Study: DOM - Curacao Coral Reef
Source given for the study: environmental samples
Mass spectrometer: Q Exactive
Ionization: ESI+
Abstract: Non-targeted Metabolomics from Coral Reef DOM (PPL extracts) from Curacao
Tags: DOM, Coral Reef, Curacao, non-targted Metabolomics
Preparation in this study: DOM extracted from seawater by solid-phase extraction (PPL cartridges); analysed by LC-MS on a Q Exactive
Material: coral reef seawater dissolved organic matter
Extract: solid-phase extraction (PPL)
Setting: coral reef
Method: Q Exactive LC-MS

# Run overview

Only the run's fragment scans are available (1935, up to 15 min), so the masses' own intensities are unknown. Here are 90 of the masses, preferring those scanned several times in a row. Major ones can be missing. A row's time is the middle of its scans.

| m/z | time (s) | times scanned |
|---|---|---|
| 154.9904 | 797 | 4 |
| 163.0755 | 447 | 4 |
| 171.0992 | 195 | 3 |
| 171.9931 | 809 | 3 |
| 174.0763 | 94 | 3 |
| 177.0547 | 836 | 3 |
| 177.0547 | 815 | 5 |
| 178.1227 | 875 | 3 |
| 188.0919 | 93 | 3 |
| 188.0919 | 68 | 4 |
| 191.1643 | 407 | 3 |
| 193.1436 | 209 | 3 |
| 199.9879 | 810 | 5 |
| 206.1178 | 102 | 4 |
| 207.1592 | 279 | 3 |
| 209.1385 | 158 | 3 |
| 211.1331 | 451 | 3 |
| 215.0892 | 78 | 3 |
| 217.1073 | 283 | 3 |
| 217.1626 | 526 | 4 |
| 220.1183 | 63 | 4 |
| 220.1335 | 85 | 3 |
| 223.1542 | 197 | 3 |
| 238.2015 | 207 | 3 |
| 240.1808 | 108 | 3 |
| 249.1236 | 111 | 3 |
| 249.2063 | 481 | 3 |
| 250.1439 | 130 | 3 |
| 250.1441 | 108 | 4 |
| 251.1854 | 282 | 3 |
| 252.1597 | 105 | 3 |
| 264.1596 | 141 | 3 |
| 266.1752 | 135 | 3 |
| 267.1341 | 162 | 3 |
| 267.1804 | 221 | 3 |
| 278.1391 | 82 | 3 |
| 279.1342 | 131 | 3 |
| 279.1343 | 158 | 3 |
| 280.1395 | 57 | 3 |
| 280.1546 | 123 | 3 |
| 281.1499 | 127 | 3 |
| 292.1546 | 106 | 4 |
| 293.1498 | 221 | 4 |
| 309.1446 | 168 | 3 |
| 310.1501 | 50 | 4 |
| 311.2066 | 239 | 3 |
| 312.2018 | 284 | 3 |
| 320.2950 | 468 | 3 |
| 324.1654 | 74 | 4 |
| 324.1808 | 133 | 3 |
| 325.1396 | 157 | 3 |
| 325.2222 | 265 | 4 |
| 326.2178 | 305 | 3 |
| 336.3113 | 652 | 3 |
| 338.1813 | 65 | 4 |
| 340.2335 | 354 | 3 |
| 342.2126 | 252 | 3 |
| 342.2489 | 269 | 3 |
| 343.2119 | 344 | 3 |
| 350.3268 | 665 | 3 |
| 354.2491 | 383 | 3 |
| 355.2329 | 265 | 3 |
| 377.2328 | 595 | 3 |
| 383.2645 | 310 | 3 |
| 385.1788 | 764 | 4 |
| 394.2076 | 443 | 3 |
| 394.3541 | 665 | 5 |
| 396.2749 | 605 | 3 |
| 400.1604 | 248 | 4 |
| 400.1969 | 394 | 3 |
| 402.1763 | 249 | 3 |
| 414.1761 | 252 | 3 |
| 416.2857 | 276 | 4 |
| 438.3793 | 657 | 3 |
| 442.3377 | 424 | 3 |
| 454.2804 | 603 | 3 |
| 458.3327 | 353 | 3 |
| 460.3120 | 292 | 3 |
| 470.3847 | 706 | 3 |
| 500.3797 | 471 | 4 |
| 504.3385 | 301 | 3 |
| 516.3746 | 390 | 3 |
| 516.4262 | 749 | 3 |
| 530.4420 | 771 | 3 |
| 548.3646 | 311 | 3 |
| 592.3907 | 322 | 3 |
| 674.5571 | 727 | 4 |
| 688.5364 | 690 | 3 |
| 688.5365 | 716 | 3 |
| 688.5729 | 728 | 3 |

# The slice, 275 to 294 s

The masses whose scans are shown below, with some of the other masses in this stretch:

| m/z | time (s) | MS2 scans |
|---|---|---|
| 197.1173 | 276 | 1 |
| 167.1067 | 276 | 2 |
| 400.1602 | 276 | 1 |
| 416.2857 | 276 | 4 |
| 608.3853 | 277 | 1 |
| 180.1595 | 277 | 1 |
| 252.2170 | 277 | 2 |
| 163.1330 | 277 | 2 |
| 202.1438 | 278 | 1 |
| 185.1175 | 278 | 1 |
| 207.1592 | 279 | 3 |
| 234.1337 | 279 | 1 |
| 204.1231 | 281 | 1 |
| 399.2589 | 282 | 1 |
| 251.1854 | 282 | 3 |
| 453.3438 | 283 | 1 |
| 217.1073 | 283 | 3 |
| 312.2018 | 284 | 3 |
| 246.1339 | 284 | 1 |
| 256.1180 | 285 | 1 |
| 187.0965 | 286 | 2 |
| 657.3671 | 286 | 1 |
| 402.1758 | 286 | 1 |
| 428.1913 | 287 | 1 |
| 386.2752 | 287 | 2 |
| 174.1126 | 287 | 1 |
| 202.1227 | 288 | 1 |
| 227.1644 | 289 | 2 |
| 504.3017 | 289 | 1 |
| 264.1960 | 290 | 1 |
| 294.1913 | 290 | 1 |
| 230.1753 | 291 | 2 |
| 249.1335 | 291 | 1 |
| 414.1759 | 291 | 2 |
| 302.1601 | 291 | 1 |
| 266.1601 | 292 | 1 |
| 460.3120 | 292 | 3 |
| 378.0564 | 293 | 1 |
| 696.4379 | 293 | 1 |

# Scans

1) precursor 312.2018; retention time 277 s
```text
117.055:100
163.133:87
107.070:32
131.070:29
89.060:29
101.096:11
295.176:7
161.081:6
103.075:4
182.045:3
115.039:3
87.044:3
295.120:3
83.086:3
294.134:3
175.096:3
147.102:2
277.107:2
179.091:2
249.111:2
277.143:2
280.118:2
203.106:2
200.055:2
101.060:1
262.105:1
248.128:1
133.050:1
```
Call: C13H30NO7+; most likely C13H26O7 as [M+NH4]+. No structure assigned. Likely class: Carboxylic acids and derivatives.
Fragment ions:
  163.133 C8H19O3+
  161.081 C7H13O4+
  131.070 C6H11O3+
  117.055 C5H9O3+
  107.070 C4H11O3+
  101.096 C6H13O+
  89.060 C4H9O2+

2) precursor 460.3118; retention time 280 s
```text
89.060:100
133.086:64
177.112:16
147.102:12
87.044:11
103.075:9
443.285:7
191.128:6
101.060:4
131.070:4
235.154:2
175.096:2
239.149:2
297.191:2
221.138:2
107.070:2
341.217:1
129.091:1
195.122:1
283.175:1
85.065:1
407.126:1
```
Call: C20H46NO10+; most likely C20H42O10 as [M+NH4]+. No structure assigned. Likely class: Organooxygen compounds.
Structure candidates for C20H42O10 [M+NH4]+, most likely first:
  0.09 CC(O)COC(C)COCCOCCOCCOCCOCCOCCOCCO (in silico)
  0.06 CC(CO)OCC(C)OCCOCCOCCOCCOCCOCCOCCO (in silico)
  0.85 something else
Fragment ions:
  443.285 C20H43O10+
  191.128 C9H19O4+
  177.112 C8H17O4+
  147.102 C7H15O3+
  133.086 C6H13O3+
  103.075 C5H11O2+
  89.060 C4H9O2+
  87.044 C4H7O2+

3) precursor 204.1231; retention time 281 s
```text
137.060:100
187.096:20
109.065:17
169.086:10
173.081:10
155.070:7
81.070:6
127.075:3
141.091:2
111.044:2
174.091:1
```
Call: The ion is C9H18NO4+.
Fragment ions:
  187.096 C9H15O4+
  173.081 C8H13O4+
  169.086 C9H13O3+
  155.070 C8H11O3+
  137.060 C8H9O2+
  109.065 C7H9O+
  81.070 C6H9+

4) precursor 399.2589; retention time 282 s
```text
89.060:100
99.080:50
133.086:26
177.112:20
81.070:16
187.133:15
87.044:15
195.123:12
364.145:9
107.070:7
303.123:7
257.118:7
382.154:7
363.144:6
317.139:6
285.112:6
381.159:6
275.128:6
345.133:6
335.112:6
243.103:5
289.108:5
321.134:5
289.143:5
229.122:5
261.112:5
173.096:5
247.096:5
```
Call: C18H39O9+; most likely C18H38O9 as [M+H]+. No structure assigned.
Fragment ions:
  195.123 C8H19O5+
  187.133 C10H19O3+
  177.112 C8H17O4+
  173.096 C12H13O+
  133.086 C6H13O3+
  107.070 C4H11O3+
  99.080 C6H11O+
  89.060 C4H9O2+
  87.044 C4H7O2+
  81.070 C6H9+

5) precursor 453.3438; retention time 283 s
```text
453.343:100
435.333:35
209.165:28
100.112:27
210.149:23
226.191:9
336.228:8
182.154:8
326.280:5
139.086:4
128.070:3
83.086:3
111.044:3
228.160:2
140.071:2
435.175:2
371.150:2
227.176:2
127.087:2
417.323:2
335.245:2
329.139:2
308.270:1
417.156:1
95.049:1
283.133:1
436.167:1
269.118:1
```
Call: The ion is C24H45N4O4+.
Fragment ions:
  453.343 C24H45N4O4+ precursor
  435.333 C24H43N4O3+
  417.323 C24H41N4O2+
  336.228 C18H30N3O3+
  335.245 C18H31N4O2+
  326.280 C18H36N3O2+
  228.160 C12H22NO3+
  227.176 C12H23N2O2+
  226.191 C12H24N3O+
  210.149 C12H20NO2+
  209.165 C12H21N2O+
  182.154 C11H20NO+
  140.071 C7H10NO2+
  139.086 C7H11N2O+
  128.070 C6H10NO2+
  127.087 C6H11N2O+
  111.044 C6H7O2+
  100.112 C6H14N+
  83.086 C6H11+

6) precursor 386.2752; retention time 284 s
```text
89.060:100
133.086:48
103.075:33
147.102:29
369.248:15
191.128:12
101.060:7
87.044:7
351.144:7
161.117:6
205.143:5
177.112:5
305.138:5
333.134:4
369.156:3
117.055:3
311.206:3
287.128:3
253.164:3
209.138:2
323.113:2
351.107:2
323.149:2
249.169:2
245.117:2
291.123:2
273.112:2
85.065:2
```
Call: C17H40NO8+; most likely C17H36O8 as [M+NH4]+. No structure assigned. Likely class: Organooxygen compounds.
Fragment ions:
  369.248 C17H37O8+
  205.143 C10H21O4+
  191.128 C9H19O4+
  177.112 C8H17O4+
  161.117 C8H17O3+
  147.102 C7H15O3+
  133.086 C6H13O3+
  103.075 C5H11O2+
  101.060 C5H9O2+
  89.060 C4H9O2+
  87.044 C4H7O2+

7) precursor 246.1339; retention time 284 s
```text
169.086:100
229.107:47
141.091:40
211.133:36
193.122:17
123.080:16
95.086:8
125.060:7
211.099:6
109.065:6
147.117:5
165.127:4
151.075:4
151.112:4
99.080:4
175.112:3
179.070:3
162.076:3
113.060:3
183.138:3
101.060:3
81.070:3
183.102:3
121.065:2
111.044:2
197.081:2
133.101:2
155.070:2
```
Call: C11H20NO5+; most likely C11H16O5 as [M+NH4]+. No structure assigned.
Fragment ions:
  229.107 C11H17O5+
  169.086 C9H13O3+
  151.075 C9H11O2+
  141.091 C8H13O2+
  125.060 C7H9O2+
  123.080 C8H11O+
  109.065 C7H9O+
  95.086 C7H11+

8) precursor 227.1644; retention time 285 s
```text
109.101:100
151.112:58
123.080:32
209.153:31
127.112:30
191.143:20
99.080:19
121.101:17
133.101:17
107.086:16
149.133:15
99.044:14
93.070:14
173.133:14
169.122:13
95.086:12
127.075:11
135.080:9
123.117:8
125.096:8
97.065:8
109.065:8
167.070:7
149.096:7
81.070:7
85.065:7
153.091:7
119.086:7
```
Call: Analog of 7-methylidene-10-oxo-4-propan-2-ylundec-5-enoic acid (C=C(C=CC(CCC(=O)O)C(C)C)CCC(C)=O); mass difference -26.0157, -C2H2. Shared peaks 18, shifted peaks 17. So [M+H]+ of C13H22O3. Reads as C2H2 fewer. The formula is firmer than the structure.
Fragment ions:
  209.153 C13H21O2+
  191.143 C13H19O+
  173.133 C13H17+
  169.122 C10H17O2+
  153.091 C9H13O2+
  151.112 C10H15O+
  149.133 C11H17+
  149.096 C10H13O+
  133.101 C10H13+
  127.112 C8H15O+
  127.075 C7H11O2+
  123.117 C9H15+
  123.080 C8H11O+
  121.101 C9H13+
  119.086 C9H11+
  109.101 C8H13+
  109.065 C7H9O+
  107.086 C8H11+
  99.044 C5H7O2+
  97.065 C6H9O+
  95.086 C7H11+
  93.070 C7H9+
  85.065 C5H9O+
  81.070 C6H9+

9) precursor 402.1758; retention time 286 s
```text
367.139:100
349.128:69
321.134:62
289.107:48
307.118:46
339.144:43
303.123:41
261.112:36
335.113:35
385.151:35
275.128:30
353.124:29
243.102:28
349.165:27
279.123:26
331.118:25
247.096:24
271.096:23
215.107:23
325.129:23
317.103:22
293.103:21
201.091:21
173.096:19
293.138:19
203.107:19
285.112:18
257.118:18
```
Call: C18H28NO9+; most likely C18H24O9 as [M+NH4]+. No structure assigned.
Fragment ions:
  367.139 C18H23O8+
  353.124 C17H21O8+
  349.128 C18H21O7+
  339.144 C17H23O7+
  335.113 C17H19O7+
  331.118 C18H19O6+
  325.129 C16H21O7+
  321.134 C17H21O6+
  317.103 C17H17O6+
  307.118 C16H19O6+
  303.123 C17H19O5+
  293.138 C16H21O5+
  289.107 C16H17O5+
  285.112 C17H17O4+
  279.123 C15H19O5+
  275.128 C16H19O4+
  271.096 C16H15O4+
  261.112 C15H17O4+
  257.118 C16H17O3+
  243.102 C15H15O3+
  215.107 C14H15O2+
  203.107 C13H15O2+
  201.091 C13H13O2+
  173.096 C12H13O+

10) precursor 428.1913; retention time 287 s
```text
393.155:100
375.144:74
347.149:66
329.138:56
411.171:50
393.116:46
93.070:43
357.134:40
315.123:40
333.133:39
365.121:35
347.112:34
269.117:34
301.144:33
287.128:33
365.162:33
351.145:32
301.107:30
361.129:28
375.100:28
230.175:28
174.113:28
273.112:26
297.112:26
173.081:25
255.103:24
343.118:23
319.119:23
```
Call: The ion is C20H30NO9+.
Fragment ions:
  393.155 C20H25O8+
  375.144 C20H23O7+
  361.129 C19H21O7+
  357.134 C20H21O6+
  351.145 C18H23O7+
  347.149 C19H23O6+
  347.112 C18H19O7+
  343.118 C19H19O6+
  333.133 C18H21O6+
  329.138 C19H21O5+
  315.123 C18H19O5+
  301.144 C18H21O4+
  301.107 C17H17O5+
  297.112 C18H17O4+
  287.128 C17H19O4+
  269.117 C17H17O3+
  230.175 C12H24NO3+
  174.113 C8H16NO3+
  173.081 C8H13O4+
  93.070 C7H9+

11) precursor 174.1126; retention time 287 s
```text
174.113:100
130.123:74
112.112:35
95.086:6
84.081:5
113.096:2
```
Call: The ion is C8H16NO3+. Possibly formed in the source.
Fragment ions:
  174.113 C8H16NO3+ precursor
  130.123 C7H16NO+
  112.112 C7H14N+
  95.086 C7H11+
  84.081 C5H10N+

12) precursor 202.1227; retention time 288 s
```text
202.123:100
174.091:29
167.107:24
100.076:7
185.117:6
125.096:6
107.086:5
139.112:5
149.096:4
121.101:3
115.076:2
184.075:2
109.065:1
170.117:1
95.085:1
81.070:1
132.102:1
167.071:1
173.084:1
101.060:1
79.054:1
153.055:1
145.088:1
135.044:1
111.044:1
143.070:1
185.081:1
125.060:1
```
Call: The ion is C13H16NO+.
Structure candidates, most likely first:
  0.34 6-ethoxy-2,4-dimethylquinoline, CCOc1ccc2nc(C)cc(C)c2c1 as [M+H]+
  0.04 6-ethoxy-1,2-dimethylquinolin-1-ium, CCOc1ccc2c(ccc(C)[n+]2C)c1 as [M]+
  0.62 something else
Fragment ions:
  202.123 C13H16NO+ precursor
  174.091 C11H12NO+
  149.096 C10H13O+
  125.096 C8H13O+
  121.101 C9H13+
  109.065 C7H9O+
  107.086 C8H11+
  100.076 C5H10NO+

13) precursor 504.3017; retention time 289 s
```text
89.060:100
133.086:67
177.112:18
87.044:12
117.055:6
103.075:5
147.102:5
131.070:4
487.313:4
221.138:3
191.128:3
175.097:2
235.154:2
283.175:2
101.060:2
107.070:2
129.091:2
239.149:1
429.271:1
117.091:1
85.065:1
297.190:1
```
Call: C21H46NO12+; most likely C21H42O12 as [M+NH4]+. No structure assigned.
Structure candidates for C21H42O12 [M+NH4]+, most likely first:
  0.15 O=C(O)CCOCCOCCOCCOCCOCCOCCOCCOCCOCCO
  0.07 COC(=O)COCCOCCOCCOCCOCCOCCOCCOCCOCCO
  0.78 something else
Fragment ions:
  177.112 C8H17O4+
  147.102 C7H15O3+
  133.086 C6H13O3+
  117.055 C5H9O3+
  103.075 C5H11O2+
  89.060 C4H9O2+
  87.044 C4H7O2+

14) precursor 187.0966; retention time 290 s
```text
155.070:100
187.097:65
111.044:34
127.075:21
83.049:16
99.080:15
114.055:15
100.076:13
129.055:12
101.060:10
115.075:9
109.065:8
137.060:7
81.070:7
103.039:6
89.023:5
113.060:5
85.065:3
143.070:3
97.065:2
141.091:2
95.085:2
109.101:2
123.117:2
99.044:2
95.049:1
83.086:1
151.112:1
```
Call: The ion is C9H15O4+.
Fragment ions:
  187.097 C9H15O4+ precursor
  155.070 C8H11O3+
  137.060 C8H9O2+
  129.055 C6H9O3+
  127.075 C7H11O2+
  115.075 C6H11O2+
  113.060 C6H9O2+
  111.044 C6H7O2+
  109.065 C7H9O+
  103.039 C4H7O3+
  101.060 C5H9O2+
  99.080 C6H11O+
  89.023 C3H5O3+
  83.049 C5H7O+
  81.070 C6H9+

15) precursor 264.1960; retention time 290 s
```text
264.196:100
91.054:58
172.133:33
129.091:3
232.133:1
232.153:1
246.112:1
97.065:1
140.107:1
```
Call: The ion is C16H26NO2+.
Fragment ions:
  264.196 C16H26NO2+ precursor
  172.133 C9H18NO2+
  129.091 C7H13O2+
  91.054 C7H7+

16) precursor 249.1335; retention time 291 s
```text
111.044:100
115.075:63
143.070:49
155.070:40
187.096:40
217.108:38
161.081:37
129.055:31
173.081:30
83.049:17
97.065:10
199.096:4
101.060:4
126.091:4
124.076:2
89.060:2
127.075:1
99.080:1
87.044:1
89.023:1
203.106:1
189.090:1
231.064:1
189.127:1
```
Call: The ion is C11H21O6+.
Fragment ions:
  217.108 C10H17O5+
  199.096 C10H15O4+
  187.096 C9H15O4+
  173.081 C8H13O4+
  161.081 C7H13O4+
  155.070 C8H11O3+
  143.070 C7H11O3+
  129.055 C6H9O3+
  115.075 C6H11O2+
  111.044 C6H7O2+
  101.060 C5H9O2+
  97.065 C6H9O+
  83.049 C5H7O+

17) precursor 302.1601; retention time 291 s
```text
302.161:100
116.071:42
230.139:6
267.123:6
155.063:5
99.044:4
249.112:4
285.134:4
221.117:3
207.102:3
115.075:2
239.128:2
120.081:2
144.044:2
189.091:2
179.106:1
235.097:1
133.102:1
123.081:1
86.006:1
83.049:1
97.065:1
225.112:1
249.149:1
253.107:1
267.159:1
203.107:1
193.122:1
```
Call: The ion is C14H24NO6+.
Fragment ions:
  302.161 C14H24NO6+ precursor
  285.134 C14H21O6+
  267.123 C14H19O5+
  249.112 C14H17O4+
  239.128 C13H19O4+
  230.139 C11H20NO4+
  221.117 C13H17O3+
  207.102 C12H15O3+
  144.044 C9H6NO+
  120.081 C8H10N+
  116.071 C5H10NO2+
  115.075 C6H11O2+
  99.044 C5H7O2+

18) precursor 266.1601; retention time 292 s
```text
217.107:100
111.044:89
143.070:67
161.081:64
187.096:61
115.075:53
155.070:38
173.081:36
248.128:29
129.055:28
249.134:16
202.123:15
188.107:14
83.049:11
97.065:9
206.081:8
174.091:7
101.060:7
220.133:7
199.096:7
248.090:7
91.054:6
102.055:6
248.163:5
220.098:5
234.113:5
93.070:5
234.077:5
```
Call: C11H24NO6+; most likely C11H20O6 as [M+NH4]+. No structure assigned.
Structure candidates for C11H20O6 [M+NH4]+, most likely first:
  0.15 6-O-[2-(2-hydroxyethoxy)ethyl] 1-O-methyl hexanedioate, COC(=O)CCCCC(=O)OCCOCCO (in silico)
  0.03 O=C(O)CCCCCC(=O)OCCOCCO (in silico)
  0.82 something else
Fragment ions:
  249.134 C11H21O6+
  217.107 C10H17O5+
  199.096 C10H15O4+
  187.096 C9H15O4+
  173.081 C8H13O4+
  161.081 C7H13O4+
  155.070 C8H11O3+
  143.070 C7H11O3+
  129.055 C6H9O3+
  115.075 C6H11O2+
  111.044 C6H7O2+
  101.060 C5H9O2+
  97.065 C6H9O+
  93.070 C7H9+
  91.054 C7H7+
  83.049 C5H7O+

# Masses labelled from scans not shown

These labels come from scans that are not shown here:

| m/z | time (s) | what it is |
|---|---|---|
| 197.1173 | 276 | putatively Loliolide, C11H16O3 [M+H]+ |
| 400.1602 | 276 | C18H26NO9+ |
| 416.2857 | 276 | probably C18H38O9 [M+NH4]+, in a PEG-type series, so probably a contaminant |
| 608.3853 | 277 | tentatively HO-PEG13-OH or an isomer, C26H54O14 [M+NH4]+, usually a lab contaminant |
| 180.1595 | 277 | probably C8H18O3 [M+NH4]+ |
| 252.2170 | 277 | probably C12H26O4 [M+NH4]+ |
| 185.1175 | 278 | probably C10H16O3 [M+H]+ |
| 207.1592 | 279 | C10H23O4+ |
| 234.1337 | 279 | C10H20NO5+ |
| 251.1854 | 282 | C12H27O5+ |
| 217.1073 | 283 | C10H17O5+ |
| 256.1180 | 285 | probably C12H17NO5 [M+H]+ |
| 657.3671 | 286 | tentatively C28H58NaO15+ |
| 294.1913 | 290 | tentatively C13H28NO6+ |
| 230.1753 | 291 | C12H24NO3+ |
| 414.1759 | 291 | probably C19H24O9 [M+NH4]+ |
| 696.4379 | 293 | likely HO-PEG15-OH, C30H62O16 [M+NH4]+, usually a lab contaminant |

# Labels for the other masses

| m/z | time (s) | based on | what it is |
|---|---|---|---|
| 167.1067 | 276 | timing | probably [M+H-H2O]+ of the molecule that gives 185.1175 (C10H16O3) |
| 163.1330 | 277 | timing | probably [M+H]+ of the molecule that gives 180.1595 (C8H18O3) |
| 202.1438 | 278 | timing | probably [M+NH4]+ of the molecule that gives 185.1175 (C10H16O3) |
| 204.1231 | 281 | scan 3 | C9H18NO4+ |
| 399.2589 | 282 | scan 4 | probably C18H38O9 [M+H]+, in a PEG-type series, so probably a contaminant |
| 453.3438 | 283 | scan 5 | C24H45N4O4+ |
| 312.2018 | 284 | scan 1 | probably C13H26O7 [M+NH4]+, in a PEG-type series, so probably a contaminant |
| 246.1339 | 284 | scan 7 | probably C11H16O5 [M+NH4]+ |
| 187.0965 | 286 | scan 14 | C9H15O4+ |
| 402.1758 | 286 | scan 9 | probably C18H24O9 [M+NH4]+ |
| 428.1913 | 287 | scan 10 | C20H30NO9+ |
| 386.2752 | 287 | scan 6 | probably C17H36O8 [M+NH4]+, in a PEG-type series, so probably a contaminant |
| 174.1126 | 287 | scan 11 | C8H16NO3+ |
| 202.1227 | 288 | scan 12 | C13H16NO+ |
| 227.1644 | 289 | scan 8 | probably C13H22O3 [M+H]+ |
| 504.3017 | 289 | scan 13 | probably C21H42O12 [M+NH4]+, in a PEG-type series, so probably a contaminant |
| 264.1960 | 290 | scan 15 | C16H26NO2+ |
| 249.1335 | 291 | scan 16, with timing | probably [M+H]+ of the molecule that gives 266.1601 (C11H20O6) |
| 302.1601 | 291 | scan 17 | C14H24NO6+ |
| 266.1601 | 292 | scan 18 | probably C11H20O6 [M+NH4]+ |
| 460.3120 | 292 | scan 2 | probably C20H42O10 [M+NH4]+, in a PEG-type series, so probably a contaminant |
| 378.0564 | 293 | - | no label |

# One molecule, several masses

- At 277 s, 2 masses probably come from one molecule, C8H18O3: 180.1595 [M+NH4]+ and 163.1330 [M+H]+.
- At 278 s, 3 masses probably come from one molecule, C10H16O3: 185.1175 [M+H]+, 202.1438 [M+NH4]+ and 167.1067 [M+H-H2O]+.
- At 292 s, 2 masses probably come from one molecule, C11H20O6: 266.1601 [M+NH4]+ and 249.1335 [M+H]+.